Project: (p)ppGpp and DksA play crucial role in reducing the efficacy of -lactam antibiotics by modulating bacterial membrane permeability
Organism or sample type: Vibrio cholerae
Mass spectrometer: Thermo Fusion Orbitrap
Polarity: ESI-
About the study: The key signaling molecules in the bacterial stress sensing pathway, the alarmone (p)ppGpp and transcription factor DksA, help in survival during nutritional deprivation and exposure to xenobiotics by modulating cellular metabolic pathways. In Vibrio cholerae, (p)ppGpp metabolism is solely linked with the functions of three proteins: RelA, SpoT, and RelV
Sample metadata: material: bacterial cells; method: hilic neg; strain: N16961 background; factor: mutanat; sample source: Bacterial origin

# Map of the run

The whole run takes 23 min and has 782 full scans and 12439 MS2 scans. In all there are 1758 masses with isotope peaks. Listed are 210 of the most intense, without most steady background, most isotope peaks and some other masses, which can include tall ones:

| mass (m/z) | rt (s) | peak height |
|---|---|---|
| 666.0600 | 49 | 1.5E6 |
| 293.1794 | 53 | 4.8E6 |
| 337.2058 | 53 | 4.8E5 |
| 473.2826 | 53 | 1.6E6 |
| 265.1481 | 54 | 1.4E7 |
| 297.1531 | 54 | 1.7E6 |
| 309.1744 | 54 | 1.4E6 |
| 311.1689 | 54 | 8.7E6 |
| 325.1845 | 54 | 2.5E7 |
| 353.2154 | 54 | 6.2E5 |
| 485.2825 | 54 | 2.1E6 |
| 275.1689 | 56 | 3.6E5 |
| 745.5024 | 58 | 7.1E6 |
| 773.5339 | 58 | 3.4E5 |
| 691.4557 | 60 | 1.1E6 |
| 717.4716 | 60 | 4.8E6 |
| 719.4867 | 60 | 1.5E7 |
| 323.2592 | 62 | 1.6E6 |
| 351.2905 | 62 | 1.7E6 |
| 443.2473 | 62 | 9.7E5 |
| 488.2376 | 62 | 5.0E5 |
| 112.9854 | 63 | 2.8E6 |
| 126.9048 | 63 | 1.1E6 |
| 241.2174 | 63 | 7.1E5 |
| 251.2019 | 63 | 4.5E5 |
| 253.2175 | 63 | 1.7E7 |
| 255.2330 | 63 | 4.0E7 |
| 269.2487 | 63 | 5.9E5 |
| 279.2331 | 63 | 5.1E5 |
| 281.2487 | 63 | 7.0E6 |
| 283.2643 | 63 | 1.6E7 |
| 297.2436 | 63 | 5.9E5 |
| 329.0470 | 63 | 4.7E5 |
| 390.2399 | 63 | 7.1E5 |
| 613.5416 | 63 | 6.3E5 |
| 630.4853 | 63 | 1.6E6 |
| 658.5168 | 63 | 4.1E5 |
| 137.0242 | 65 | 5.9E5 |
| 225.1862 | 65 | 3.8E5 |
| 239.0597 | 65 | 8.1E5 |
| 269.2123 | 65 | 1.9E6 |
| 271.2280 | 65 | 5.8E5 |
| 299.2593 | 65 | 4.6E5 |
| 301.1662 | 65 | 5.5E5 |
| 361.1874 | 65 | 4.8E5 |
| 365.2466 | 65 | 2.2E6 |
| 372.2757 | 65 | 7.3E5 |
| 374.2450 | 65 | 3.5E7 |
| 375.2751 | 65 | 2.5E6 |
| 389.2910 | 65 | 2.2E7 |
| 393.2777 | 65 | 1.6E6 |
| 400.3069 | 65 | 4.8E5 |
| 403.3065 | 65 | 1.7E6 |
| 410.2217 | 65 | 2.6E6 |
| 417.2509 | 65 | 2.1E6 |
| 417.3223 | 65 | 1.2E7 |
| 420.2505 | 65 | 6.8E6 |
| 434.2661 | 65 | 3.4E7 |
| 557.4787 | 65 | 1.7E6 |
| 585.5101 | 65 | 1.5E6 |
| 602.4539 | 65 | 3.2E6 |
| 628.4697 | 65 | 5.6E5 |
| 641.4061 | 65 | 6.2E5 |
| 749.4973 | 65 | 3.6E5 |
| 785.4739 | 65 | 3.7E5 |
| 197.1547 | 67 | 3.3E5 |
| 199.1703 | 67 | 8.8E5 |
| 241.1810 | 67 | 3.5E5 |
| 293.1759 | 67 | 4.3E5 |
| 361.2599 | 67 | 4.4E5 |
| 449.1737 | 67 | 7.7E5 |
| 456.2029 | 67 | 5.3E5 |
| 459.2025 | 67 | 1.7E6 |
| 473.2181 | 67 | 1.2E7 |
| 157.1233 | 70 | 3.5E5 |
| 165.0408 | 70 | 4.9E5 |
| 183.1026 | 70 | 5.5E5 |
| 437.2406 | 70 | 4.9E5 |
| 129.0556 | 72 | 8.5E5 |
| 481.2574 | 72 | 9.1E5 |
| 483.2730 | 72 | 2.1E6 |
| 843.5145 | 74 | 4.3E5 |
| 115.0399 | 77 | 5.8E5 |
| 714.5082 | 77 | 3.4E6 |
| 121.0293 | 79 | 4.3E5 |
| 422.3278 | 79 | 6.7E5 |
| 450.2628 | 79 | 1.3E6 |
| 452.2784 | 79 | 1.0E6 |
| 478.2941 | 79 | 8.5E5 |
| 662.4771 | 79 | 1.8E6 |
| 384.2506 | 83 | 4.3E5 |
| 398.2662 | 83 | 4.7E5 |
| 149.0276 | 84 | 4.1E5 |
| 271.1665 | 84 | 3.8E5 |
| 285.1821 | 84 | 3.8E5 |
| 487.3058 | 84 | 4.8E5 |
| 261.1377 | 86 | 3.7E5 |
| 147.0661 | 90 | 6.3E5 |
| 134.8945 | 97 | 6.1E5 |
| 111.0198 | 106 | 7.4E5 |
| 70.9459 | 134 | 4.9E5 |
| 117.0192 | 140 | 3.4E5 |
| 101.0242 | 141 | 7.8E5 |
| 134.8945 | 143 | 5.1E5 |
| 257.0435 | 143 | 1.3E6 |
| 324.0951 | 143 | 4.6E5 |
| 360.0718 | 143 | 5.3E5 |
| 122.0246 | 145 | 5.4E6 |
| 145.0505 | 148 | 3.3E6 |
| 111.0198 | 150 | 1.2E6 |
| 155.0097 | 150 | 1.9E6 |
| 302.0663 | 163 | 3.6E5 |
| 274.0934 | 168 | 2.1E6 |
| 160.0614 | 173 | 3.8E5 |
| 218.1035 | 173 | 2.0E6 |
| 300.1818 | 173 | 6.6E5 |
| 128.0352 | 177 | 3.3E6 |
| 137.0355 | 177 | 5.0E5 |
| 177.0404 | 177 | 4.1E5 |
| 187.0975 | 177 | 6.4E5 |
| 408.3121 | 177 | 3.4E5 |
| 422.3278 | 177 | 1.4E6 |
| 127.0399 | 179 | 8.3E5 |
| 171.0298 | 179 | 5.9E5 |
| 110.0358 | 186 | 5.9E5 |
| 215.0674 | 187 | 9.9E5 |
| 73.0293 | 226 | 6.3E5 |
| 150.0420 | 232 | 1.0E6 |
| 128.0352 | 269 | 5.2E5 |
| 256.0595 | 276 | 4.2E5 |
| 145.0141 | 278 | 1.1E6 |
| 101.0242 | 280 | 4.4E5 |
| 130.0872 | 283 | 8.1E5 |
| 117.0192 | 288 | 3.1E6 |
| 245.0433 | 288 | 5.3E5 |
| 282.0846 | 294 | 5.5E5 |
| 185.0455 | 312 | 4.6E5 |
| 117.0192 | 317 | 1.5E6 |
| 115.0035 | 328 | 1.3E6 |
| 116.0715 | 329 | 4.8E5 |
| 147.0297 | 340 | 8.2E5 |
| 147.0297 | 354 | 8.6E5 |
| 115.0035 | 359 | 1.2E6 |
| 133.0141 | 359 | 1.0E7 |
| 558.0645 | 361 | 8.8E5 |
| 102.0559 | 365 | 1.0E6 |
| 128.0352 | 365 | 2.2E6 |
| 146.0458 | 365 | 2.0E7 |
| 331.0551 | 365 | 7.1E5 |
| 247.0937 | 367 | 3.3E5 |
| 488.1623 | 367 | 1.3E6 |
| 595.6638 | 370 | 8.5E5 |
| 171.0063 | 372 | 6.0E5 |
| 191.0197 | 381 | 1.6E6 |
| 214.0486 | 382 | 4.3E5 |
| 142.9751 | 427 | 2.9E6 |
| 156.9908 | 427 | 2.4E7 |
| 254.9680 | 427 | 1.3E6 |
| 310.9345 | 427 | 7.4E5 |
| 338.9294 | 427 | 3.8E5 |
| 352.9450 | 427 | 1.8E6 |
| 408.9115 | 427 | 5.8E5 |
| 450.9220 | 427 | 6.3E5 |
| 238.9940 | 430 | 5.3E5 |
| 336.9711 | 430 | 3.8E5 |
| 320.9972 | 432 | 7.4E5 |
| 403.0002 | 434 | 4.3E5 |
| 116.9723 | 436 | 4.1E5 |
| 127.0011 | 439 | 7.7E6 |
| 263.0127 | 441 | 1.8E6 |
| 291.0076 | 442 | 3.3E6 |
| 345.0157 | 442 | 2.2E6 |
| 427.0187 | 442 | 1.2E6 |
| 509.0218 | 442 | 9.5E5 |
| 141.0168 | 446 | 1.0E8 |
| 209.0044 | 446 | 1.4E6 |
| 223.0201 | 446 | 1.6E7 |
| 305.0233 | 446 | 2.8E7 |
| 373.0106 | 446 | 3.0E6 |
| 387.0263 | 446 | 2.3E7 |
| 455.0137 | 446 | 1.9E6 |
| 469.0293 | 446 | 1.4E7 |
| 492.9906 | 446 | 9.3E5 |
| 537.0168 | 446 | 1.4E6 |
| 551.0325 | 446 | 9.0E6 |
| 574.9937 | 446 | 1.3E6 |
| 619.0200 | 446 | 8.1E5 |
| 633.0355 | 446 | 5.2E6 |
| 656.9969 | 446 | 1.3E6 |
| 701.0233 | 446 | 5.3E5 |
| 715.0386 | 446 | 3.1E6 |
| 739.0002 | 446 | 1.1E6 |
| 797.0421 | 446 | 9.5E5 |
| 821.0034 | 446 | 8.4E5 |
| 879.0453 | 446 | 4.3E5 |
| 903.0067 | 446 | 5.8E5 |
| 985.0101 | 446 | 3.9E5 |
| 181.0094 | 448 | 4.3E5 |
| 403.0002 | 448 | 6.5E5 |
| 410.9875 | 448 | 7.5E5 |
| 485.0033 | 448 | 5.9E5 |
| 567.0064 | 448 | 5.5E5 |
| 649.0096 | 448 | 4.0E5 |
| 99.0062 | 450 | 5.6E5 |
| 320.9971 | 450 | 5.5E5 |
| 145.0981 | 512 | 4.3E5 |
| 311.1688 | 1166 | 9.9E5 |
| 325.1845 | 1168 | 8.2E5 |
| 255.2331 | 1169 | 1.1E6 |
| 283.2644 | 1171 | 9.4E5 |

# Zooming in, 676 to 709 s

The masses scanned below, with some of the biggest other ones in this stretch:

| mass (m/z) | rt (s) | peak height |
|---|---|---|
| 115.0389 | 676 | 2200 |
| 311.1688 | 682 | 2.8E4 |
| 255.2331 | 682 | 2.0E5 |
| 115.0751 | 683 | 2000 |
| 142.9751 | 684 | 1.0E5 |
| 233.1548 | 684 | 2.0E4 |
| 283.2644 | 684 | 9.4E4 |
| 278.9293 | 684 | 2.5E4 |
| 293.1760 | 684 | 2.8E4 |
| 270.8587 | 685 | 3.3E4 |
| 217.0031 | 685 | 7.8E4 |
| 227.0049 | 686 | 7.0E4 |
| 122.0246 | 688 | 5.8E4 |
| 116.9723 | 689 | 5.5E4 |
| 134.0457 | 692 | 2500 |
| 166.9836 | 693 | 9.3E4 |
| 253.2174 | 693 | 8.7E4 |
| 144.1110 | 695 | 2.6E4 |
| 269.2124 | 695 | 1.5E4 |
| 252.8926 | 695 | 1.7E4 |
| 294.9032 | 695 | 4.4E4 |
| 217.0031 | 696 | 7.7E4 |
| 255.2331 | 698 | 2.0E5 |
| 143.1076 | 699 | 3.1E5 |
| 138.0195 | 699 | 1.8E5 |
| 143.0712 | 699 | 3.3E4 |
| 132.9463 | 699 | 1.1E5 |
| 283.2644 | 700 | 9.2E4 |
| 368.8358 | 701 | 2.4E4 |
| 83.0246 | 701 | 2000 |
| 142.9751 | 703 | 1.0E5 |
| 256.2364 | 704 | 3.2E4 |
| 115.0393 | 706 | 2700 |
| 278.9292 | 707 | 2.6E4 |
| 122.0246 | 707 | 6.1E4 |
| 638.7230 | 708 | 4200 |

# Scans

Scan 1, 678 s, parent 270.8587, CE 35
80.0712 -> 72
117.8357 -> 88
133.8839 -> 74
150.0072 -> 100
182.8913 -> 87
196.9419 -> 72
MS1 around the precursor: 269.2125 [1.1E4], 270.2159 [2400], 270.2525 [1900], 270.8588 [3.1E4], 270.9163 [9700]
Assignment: Reads as inorganic or metal-containing ion.

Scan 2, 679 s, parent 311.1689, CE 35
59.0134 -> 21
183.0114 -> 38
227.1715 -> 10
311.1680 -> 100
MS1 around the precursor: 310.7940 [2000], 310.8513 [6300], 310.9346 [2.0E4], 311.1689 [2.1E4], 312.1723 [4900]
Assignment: Best ion formula, uncertain: C17H27O3S-. A better scan would help confirm this. The spectrum may be mixed.
Annotated peaks: 311.1680 C17H27O3S- precursor; 183.0114 C8H7O3S-; 59.0134 C2H3O2-

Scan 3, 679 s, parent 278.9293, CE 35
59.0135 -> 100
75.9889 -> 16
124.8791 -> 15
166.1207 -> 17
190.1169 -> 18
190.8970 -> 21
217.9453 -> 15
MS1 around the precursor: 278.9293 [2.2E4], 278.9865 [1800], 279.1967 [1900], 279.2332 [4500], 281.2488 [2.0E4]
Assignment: Likely salt cluster ion: C4H6O8ClNaK-. A better scan would help confirm this.

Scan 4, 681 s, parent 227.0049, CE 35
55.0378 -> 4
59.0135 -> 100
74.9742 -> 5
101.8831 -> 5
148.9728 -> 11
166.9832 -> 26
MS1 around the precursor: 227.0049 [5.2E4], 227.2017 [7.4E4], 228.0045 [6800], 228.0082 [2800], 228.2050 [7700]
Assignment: No confident match or formula. The spectrum may be mixed.

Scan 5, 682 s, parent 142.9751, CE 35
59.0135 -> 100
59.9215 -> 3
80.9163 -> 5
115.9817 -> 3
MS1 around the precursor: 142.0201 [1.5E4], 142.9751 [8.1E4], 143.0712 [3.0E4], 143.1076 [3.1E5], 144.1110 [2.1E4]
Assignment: Best ion formula, uncertain: C2H4ClO5-. Another ion of the same compound would help confirm this. The spectrum may be mixed.

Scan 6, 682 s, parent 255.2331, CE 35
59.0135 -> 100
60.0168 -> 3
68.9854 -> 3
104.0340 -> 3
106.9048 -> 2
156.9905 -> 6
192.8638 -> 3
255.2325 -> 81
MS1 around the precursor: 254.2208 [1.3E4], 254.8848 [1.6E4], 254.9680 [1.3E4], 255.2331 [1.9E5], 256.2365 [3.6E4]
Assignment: The ion is C16H31O2-. A better scan would help confirm this.
Annotated peaks: 255.2325 C16H31O2- precursor; 59.0135 C2H3O2-
Structure candidates for C16H32O2 [M-H]-, most likely first: 0.20 Tetradecyl acetate, CCCCCCCCCCCCCCOC(C)=O; 0.04 tetradecan-2-yl acetate, CCCCCCCCCCCCC(C)OC(C)=O; 0.76 other

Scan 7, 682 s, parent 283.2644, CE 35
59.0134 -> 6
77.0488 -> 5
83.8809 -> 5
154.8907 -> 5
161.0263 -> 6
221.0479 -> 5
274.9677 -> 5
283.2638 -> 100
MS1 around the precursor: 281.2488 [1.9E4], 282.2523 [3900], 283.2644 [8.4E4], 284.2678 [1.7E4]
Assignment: The ion is C18H35O2-.

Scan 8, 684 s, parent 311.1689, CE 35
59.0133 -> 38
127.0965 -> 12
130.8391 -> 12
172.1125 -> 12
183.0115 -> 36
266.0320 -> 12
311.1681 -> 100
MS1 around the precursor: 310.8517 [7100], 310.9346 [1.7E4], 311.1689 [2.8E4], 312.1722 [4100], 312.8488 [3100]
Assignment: C17H27O3S-; most likely C17H28O3S as [M-H]-. No structure assigned. Class: Benzene and substituted derivatives. A better scan would help confirm this.
Annotated peaks: 311.1681 C17H27O3S- precursor; 183.0115 C8H7O3S-; 59.0133 C2H3O2-
Structure candidates for C17H28O3S [M-H]-, most likely first: 0.05 4-undecan-3-ylbenzenesulfonic acid, CCCCCCCCC(CC)c1ccc(S(=O)(=O)O)cc1; 0.05 C11-LAS, CCCCCCC(CCCC)c1ccc(S(=O)(=O)O)cc1; 0.03 4-undecan-4-ylbenzenesulfonic acid, CCCCCCCC(CCC)c1ccc(S(=O)(=O)O)cc1 (in silico); 0.03 4-undecylbenzenesulfonic acid, CCCCCCCCCCCc1ccc(S(=O)(=O)O)cc1; 0.84 other

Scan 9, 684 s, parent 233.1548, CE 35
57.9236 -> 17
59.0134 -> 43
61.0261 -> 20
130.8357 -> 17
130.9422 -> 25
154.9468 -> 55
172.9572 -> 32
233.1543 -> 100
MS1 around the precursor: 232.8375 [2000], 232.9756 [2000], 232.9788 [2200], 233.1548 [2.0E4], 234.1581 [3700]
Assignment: Best ion formula, uncertain: C15H21O2-. A better scan would help confirm this. Much of the strong signal is not assigned to this ion.

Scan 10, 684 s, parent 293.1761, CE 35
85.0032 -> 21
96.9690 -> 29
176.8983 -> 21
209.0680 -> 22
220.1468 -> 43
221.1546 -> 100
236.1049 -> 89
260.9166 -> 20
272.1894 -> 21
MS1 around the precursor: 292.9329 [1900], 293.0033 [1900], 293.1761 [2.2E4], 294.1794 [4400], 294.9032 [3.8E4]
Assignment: The ion is C17H25O4-. A better scan would help confirm this.
Annotated peaks: 236.1049 C13H16O4-•; 221.1546 C14H21O2-; 220.1468 C14H20O2-•

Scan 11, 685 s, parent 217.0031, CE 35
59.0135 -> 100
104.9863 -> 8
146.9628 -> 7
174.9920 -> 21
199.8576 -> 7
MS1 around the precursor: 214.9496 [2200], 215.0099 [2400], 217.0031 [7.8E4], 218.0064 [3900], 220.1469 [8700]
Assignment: Mass differences fit C2H2O to 174.9920.

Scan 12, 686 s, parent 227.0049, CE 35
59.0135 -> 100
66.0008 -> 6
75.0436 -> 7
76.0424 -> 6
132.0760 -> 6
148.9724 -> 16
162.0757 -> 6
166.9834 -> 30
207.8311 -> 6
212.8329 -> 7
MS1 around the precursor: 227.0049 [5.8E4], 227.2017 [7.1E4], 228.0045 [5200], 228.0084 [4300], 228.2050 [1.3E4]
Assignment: Candidate ion formulas, none certain: C6H11O5S2- 0.15. Mass differences fit C2H4O2 to 166.9834. The spectrum may be mixed.

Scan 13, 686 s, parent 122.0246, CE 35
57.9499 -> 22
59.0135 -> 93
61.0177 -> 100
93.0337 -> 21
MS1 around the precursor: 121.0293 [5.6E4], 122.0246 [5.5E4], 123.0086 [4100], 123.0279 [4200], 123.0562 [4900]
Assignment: The ion is C6H4NO2-. A better scan would help confirm this.

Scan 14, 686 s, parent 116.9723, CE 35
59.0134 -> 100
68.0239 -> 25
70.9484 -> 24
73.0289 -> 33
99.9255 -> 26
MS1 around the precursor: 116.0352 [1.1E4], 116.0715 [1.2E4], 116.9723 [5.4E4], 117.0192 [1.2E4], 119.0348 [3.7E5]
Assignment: Not annotated.

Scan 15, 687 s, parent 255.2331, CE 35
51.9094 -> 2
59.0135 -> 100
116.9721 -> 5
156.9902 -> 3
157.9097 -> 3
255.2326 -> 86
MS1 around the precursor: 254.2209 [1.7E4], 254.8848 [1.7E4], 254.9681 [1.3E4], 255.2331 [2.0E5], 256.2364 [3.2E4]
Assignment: C16H31O2-; most likely C16H32O2 as [M-H]-. No structure assigned.
Annotated peaks: 255.2326 C16H31O2- precursor; 59.0135 C2H3O2-
Structure candidates for C16H32O2 [M-H]-, most likely first: 0.35 Palmitic acid, CCCCCCCCCCCCCCCC(=O)O; 0.11 Tetradecyl acetate, CCCCCCCCCCCCCCOC(C)=O; 0.54 other

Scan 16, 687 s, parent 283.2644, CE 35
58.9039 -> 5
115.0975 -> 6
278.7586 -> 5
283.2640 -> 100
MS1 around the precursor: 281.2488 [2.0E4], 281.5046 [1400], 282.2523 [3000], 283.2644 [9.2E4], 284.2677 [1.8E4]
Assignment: Best ion formula, uncertain: C18H35O2-.

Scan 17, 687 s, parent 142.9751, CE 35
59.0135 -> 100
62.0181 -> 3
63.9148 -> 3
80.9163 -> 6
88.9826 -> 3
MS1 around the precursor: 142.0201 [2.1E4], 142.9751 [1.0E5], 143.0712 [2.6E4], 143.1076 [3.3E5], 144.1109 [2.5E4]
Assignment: Best ion formula, uncertain: C2H4ClO5-. Another ion of the same compound would help confirm this. The spectrum may be mixed.

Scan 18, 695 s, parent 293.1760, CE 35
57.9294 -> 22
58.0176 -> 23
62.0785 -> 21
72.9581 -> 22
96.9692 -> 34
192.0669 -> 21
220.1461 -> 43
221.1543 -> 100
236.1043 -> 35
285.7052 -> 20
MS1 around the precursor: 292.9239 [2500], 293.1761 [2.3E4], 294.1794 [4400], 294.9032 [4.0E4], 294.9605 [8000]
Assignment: The ion is C17H25O4-. A better scan would help confirm this. Much of the strong signal is not assigned to this ion.

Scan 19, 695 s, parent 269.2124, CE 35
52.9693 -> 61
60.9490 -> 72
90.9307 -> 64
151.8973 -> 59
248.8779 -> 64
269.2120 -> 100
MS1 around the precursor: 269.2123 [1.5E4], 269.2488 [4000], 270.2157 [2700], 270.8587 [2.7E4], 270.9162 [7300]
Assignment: Best ion formula, uncertain: C16H29O3-. Much of the strong signal is not assigned to this ion.

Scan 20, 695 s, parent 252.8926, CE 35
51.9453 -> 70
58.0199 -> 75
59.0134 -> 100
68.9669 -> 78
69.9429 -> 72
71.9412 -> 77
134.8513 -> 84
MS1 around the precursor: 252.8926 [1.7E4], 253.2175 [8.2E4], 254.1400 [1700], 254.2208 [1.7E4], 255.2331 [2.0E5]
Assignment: Reads as inorganic or metal-containing ion. The spectrum may be mixed.

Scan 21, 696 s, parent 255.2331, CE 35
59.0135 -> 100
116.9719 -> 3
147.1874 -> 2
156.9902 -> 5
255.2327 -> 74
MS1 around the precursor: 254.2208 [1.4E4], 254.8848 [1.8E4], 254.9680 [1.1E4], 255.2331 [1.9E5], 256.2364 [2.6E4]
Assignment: C16H31O2-; most likely C16H32O2 as [M-H]-. No structure assigned.
Annotated peaks: 255.2327 C16H31O2- precursor; 59.0135 C2H3O2-
Structure candidates for C16H32O2 [M-H]-, most likely first: 0.35 Palmitic acid, CCCCCCCCCCCCCCCC(=O)O; 0.11 Tetradecyl acetate, CCCCCCCCCCCCCCOC(C)=O; 0.54 other

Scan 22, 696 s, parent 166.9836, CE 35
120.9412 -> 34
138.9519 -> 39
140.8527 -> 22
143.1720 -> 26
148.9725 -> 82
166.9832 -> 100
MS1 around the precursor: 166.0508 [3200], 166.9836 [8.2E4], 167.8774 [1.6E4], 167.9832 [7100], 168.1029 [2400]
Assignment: Reads as inorganic or metal-containing ion.

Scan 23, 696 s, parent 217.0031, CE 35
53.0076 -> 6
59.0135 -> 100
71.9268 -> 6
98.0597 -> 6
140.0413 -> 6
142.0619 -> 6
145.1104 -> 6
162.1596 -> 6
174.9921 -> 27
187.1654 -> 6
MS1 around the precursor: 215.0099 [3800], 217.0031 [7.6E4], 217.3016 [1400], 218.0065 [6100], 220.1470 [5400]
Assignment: Candidate ion formulas, none certain: C4H11O6P2- 0.13. Mass differences fit C2H2O to 174.9921.

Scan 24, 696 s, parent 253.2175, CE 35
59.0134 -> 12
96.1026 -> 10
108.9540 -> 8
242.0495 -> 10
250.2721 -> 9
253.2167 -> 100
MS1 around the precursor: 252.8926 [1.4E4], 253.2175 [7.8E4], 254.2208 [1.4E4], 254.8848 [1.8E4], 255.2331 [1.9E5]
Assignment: Best ion formula, uncertain: C16H29O2-.

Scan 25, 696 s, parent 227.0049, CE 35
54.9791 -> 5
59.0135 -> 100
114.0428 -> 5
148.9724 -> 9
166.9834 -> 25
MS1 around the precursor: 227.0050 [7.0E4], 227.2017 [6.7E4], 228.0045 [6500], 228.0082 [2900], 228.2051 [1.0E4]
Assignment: Candidate ion formulas, none certain: C8H8N2O2PS- 0.17. Mass differences fit C2H4O2 to 166.9834.

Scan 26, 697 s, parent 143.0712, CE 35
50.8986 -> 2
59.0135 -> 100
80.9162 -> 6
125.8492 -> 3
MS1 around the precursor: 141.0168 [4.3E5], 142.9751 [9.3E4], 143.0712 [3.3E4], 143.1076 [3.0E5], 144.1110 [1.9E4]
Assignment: Best ion formula, uncertain: C7H11O3-. The spectrum may be mixed.
Annotated peaks: 59.0135 C2H3O2-

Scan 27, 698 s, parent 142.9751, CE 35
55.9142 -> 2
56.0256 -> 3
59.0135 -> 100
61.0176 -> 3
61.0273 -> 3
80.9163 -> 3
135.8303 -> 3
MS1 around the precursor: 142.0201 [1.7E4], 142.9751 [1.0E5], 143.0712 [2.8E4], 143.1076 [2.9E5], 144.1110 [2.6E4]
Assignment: Best ion formula, uncertain: C2H4ClO5-. Another ion of the same compound would help confirm this. The spectrum may be mixed.

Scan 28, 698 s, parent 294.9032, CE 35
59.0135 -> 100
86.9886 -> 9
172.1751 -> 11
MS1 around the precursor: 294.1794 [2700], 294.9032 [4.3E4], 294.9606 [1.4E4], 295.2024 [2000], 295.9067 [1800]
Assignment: Likely salt cluster ion: C4H6O8ClK2-. A better scan would help confirm this.

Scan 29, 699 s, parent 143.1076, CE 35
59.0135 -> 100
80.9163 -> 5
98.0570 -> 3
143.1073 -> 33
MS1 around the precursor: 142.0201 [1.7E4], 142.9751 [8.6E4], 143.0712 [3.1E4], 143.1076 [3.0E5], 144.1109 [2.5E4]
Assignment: C8H15O2-; most likely C8H16O2 as [M-H]-. No structure assigned.
Annotated peaks: 143.1073 C8H15O2- precursor; 59.0135 C2H3O2-
Structure candidates for C8H16O2 [M-H]-, most likely first: 0.25 Hexyl acetate, CCCCCCOC(C)=O; 0.75 other

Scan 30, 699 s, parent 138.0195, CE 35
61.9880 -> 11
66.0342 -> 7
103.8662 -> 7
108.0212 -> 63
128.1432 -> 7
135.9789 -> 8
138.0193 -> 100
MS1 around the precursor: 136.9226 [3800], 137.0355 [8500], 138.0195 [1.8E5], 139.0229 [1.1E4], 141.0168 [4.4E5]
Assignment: The ion is C6H4NO3-.

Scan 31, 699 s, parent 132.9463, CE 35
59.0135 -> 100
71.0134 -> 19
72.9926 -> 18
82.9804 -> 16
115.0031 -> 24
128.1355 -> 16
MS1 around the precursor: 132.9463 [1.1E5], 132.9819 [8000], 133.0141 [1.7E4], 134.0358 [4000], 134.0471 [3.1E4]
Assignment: Not annotated.

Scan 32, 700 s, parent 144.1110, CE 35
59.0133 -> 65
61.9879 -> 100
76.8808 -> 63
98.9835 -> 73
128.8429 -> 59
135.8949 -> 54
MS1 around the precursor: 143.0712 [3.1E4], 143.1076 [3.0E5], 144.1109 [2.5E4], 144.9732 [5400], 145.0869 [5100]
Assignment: Best ion formula, uncertain: C8H15O2-. What was isolated is the M+1 isotope of that ion.

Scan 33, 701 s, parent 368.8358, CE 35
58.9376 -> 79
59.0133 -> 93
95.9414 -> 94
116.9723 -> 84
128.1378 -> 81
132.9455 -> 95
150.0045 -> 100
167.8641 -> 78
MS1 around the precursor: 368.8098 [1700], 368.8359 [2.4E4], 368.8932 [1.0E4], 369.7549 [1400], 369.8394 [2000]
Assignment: Reads as inorganic or metal-containing ion.

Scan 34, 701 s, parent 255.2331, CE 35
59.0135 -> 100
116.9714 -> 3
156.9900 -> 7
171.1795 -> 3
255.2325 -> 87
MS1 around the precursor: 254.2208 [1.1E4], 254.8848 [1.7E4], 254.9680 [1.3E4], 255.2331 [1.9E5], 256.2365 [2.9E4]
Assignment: C16H31O2-; most likely C16H32O2 as [M-H]-. No structure assigned.
Annotated peaks: 255.2325 C16H31O2- precursor; 59.0135 C2H3O2-
Structure candidates for C16H32O2 [M-H]-, most likely first: 0.35 Palmitic acid, CCCCCCCCCCCCCCCC(=O)O; 0.11 Tetradecyl acetate, CCCCCCCCCCCCCCOC(C)=O; 0.54 other

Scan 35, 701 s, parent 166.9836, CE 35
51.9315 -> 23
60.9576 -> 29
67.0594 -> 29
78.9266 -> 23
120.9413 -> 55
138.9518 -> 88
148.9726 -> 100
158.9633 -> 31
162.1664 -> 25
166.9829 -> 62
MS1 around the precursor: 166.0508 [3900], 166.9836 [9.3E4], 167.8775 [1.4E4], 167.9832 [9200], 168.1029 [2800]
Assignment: Mass differences fit H2O to 148.9726, C2H4 to 138.9518, C2H6O to 120.9413.

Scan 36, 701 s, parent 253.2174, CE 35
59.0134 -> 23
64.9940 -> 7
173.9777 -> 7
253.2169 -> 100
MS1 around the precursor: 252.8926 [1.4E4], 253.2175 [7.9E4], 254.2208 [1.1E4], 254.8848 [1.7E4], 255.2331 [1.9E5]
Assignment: C16H29O2-; most likely C16H30O2 as [M-H]-. No structure assigned.
Annotated peaks: 253.2169 C16H29O2- precursor; 59.0134 C2H3O2-
Structure candidates for C16H30O2 [M-H]-, most likely first: 0.25 11Z-Tetradecenyl acetate, CCC=CCCCCCCCCCCOC(C)=O; 0.04 12-methyltridec-11-enyl acetate, CC(=O)OCCCCCCCCCCC=C(C)C; 0.71 other

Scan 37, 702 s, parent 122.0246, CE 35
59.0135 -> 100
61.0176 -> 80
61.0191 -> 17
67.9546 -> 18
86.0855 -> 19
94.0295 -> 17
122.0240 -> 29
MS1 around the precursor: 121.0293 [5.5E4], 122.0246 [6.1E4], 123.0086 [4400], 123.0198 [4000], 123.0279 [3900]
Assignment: C6H4NO2-; most likely C6H5NO2 as [M-H]-. No structure assigned.

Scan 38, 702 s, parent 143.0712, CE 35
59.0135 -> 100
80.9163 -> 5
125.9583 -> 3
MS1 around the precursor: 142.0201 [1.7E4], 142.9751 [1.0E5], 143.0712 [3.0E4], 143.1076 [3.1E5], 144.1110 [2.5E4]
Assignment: Best ion formula, uncertain: C7H11O3-. The spectrum may be mixed.
Annotated peaks: 59.0135 C2H3O2-

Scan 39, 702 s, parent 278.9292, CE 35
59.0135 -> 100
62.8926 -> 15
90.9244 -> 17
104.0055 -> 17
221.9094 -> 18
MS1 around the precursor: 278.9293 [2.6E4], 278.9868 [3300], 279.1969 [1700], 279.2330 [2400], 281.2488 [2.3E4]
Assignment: Likely salt cluster ion: C4H6O8ClNaK-. A better scan would help confirm this.

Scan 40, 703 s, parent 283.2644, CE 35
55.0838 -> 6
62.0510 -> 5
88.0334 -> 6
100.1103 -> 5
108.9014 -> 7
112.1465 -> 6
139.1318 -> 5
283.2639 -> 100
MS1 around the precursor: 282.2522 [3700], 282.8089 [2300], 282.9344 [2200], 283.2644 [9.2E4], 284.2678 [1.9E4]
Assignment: Best ion formula, uncertain: C18H35O2-.

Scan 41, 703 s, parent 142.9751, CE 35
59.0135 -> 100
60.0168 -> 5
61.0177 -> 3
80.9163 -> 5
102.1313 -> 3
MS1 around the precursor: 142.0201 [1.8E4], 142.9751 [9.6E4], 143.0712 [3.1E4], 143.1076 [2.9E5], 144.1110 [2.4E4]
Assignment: Best ion formula, uncertain: C2H4ClO5-. Another ion of the same compound would help confirm this. The spectrum may be mixed.

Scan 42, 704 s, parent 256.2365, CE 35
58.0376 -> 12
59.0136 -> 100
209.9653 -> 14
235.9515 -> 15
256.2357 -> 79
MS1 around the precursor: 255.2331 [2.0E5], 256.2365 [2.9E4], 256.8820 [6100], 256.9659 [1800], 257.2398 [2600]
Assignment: The ion is C16H31O2-. What was isolated is the M+1 isotope of that ion.

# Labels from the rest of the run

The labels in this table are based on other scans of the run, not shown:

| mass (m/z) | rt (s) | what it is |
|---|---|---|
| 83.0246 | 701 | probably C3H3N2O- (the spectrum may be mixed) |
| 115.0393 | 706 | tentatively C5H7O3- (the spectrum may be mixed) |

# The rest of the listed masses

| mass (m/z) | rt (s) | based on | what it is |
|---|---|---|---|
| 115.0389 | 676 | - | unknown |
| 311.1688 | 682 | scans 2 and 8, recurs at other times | probably C17H28O3S [M-H]- (perhaps background, or a peak's tail) |
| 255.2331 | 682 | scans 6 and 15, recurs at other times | probably C16H32O2 [M-H]- (perhaps background, or a peak's tail) |
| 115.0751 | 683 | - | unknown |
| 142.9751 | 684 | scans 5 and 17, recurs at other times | tentatively C2H4ClO5- (the spectrum may be mixed) (perhaps background, or a peak's tail) |
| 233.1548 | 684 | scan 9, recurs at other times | tentatively C15H21O2- (the spectrum may be mixed) (perhaps background, or a peak's tail) |
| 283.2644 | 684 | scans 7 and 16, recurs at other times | probably C18H35O2- (perhaps background, or a peak's tail) |
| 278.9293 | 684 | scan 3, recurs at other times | probably a salt cluster ion (perhaps background, or a peak's tail) |
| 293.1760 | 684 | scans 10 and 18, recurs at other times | probably C17H25O4- (perhaps background, or a peak's tail) |
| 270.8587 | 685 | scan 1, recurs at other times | probably an inorganic or metal-containing ion (perhaps background, or a peak's tail) |
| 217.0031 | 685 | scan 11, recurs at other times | unknown (perhaps background, or a peak's tail) |
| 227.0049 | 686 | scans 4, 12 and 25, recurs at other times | unknown (perhaps background, or a peak's tail) |
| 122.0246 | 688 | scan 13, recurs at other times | probably C6H4NO2- (perhaps background, or a peak's tail) |
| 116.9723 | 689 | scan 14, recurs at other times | unknown (perhaps background, or a peak's tail) |
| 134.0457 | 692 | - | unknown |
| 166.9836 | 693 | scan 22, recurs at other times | probably an inorganic or metal-containing ion (perhaps background, or a peak's tail) |
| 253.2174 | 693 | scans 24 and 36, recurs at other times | probably C16H30O2 [M-H]- (perhaps background, or a peak's tail) |
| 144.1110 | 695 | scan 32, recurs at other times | perhaps an isotope peak of C8H15O2- (perhaps background, or a peak's tail) |
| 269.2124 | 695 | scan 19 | tentatively C16H29O3- (the spectrum may be mixed) |
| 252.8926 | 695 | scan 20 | probably an inorganic or metal-containing ion |
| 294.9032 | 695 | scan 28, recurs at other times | probably a salt cluster ion (perhaps background, or a peak's tail) |
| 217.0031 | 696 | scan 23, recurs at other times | unknown (perhaps background, or a peak's tail) |
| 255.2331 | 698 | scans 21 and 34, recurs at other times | probably C16H32O2 [M-H]- (perhaps background, or a peak's tail) |
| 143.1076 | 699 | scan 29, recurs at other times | probably C8H16O2 [M-H]- (perhaps background, or a peak's tail) |
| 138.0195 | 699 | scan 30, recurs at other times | probably C6H4NO3- (perhaps background, or a peak's tail) |
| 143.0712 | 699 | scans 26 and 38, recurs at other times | tentatively C7H11O3- (the spectrum may be mixed) (perhaps background, or a peak's tail) |
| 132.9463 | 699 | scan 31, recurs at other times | unknown (perhaps background, or a peak's tail) |
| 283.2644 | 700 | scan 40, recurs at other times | tentatively C18H35O2- (perhaps background, or a peak's tail) |
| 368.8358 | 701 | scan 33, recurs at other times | probably an inorganic or metal-containing ion (perhaps background, or a peak's tail) |
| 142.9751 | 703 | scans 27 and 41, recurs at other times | tentatively C2H4ClO5- (the spectrum may be mixed) (perhaps background, or a peak's tail) |
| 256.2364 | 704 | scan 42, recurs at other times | perhaps an isotope peak of C16H31O2- (perhaps background, or a peak's tail) |
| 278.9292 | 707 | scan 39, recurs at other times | probably a salt cluster ion (perhaps background, or a peak's tail) |
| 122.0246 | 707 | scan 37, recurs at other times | probably C6H5NO2 [M-H]- (perhaps background, or a peak's tail) |
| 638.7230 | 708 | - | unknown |